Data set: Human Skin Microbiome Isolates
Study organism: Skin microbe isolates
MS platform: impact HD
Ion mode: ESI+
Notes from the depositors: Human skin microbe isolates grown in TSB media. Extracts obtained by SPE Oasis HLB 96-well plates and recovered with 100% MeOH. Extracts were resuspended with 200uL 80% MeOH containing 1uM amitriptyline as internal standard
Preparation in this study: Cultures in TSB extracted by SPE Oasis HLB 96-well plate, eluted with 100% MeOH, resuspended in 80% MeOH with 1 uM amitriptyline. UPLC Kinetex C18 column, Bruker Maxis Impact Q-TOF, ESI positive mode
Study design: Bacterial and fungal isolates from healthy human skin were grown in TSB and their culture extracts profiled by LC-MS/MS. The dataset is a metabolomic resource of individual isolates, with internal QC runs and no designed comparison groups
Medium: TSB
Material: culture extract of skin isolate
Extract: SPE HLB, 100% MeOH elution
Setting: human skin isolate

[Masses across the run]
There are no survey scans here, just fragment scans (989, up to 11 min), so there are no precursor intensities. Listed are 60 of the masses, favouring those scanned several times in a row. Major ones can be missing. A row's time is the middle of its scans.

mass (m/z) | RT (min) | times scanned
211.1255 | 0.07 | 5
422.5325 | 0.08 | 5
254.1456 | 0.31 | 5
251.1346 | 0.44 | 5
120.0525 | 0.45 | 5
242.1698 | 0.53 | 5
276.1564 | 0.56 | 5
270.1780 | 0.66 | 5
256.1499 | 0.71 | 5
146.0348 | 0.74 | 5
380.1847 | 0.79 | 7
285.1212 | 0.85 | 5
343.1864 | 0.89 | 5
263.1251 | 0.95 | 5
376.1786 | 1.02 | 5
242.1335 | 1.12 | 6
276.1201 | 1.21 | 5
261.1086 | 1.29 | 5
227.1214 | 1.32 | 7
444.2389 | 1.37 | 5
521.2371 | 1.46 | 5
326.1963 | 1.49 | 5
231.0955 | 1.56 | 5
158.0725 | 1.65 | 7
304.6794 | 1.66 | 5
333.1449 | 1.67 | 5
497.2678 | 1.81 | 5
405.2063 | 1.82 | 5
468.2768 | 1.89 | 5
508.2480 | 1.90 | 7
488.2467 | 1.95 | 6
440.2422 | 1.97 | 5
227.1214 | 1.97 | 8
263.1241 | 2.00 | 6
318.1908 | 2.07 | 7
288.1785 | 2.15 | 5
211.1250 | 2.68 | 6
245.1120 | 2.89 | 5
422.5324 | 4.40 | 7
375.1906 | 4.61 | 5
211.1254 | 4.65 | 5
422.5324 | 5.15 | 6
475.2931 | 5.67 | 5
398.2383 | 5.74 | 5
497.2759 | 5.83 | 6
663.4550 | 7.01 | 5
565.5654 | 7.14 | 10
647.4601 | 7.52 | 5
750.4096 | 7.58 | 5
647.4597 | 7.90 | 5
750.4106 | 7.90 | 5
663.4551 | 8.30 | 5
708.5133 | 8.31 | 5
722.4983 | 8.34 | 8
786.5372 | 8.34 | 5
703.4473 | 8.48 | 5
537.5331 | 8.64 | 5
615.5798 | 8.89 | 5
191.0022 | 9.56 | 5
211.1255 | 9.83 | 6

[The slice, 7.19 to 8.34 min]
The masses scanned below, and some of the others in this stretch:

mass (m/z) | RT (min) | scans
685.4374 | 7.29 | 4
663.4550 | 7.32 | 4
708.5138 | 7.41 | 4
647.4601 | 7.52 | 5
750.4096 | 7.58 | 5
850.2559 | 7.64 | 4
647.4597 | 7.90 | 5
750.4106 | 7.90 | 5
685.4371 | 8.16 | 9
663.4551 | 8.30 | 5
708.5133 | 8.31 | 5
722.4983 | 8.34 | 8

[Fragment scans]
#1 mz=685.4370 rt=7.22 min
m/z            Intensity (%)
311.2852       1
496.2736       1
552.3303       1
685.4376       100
C42H63O4P, seen as [M+Na]+; assigned to Tris(2,4-di-tert-butylphenyl)phosphate, CC(C)(C)c1ccc(OP(=O)(Oc2ccc(C(C)(C)C)cc2C(C)(C)C)Oc2ccc(C(C)(C)C)cc2C(C)(C)C)c(C(C)(C)C)c1. Another ion of the same compound would help confirm this. Confidence 0.93.
Peak formulas, by exact mass:
496.2736: C30H41O4P+•
685.4376: C42H63NaO4P+ precursor

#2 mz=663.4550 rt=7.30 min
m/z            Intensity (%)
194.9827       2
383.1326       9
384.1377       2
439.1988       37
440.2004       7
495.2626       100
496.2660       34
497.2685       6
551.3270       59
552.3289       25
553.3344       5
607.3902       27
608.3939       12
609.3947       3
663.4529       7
Putatively Tris(2,4-di-tert-butylphenyl)phosphate (C42H63O4P, [M+H]+): CC(C)(C)c1ccc(OP(=O)(Oc2ccc(C(C)(C)C)cc2C(C)(C)C)Oc2ccc(C(C)(C)C)cc2C(C)(C)C)c(C(C)(C)C)c1.
Peak formulas, by exact mass:
551.3270: C34H48O4P+ (loss of C8H16)
607.3902: C38H56O4P+ (loss of C4H8)
663.4529: C42H64O4P+ precursor

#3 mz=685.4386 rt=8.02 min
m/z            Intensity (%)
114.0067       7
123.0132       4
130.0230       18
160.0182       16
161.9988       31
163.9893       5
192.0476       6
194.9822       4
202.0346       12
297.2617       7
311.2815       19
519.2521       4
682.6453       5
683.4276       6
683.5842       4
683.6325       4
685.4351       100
Ion formula probably C42H63NaO4P+. Another ion of the same compound would help confirm this.

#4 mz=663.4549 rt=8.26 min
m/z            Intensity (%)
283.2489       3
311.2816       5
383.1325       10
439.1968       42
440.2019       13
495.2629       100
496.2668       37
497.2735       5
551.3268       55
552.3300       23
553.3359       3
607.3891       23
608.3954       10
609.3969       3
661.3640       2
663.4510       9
Level 2: Tris(2,4-di-tert-butylphenyl)phosphate | C42H63O4P | [M+H]+ | C(C)(C)(C)c1cc(C(C)(C)C)ccc1OP(=O)(Oc1ccc(C(C)(C)C)cc1C(C)(C)C)Oc1ccc(C(C)(C)C)cc1C(C)(C)C.
Peak formulas, by exact mass:
551.3268: C34H48O4P+ (loss of C8H16)
607.3891: C38H56O4P+ (loss of C4H8)
663.4510: C42H64O4P+ precursor

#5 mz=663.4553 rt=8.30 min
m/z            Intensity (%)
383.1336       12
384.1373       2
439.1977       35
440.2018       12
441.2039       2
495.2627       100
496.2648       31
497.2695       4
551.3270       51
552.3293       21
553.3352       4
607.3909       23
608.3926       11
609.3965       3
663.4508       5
Tris(2,4-di-tert-butylphenyl)phosphate, C42H63O4P, [M+H]+, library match (level 2). SMILES CC(C)(C)c1ccc(OP(=O)(Oc2ccc(C(C)(C)C)cc2C(C)(C)C)Oc2ccc(C(C)(C)C)cc2C(C)(C)C)c(C(C)(C)C)c1.
Peak formulas, by exact mass:
551.3270: C34H48O4P+ (loss of C8H16)
607.3909: C38H56O4P+ (loss of C4H8)
663.4508: C42H64O4P+ precursor

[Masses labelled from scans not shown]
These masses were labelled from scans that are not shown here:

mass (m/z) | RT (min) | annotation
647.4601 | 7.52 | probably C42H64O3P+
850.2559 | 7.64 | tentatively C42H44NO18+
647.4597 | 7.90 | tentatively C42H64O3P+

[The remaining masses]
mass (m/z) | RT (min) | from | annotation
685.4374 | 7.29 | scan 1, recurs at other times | likely Tris(2,4-di-tert-butylphenyl)phosphate, C42H63O4P [M+Na]+, usually a lab contaminant (perhaps background, or a peak's tail)
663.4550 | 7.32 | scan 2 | putatively Tris(2,4-di-tert-butylphenyl)phosphate, C42H63O4P [M+H]+, usually a lab contaminant
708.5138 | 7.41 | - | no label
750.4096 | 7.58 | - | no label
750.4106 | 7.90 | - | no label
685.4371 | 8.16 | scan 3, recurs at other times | tentatively C42H63NaO4P+ (perhaps background, or a peak's tail)
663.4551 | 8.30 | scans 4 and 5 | putatively Tris(2,4-di-tert-butylphenyl)phosphate, C42H63O4P [M+H]+, usually a lab contaminant
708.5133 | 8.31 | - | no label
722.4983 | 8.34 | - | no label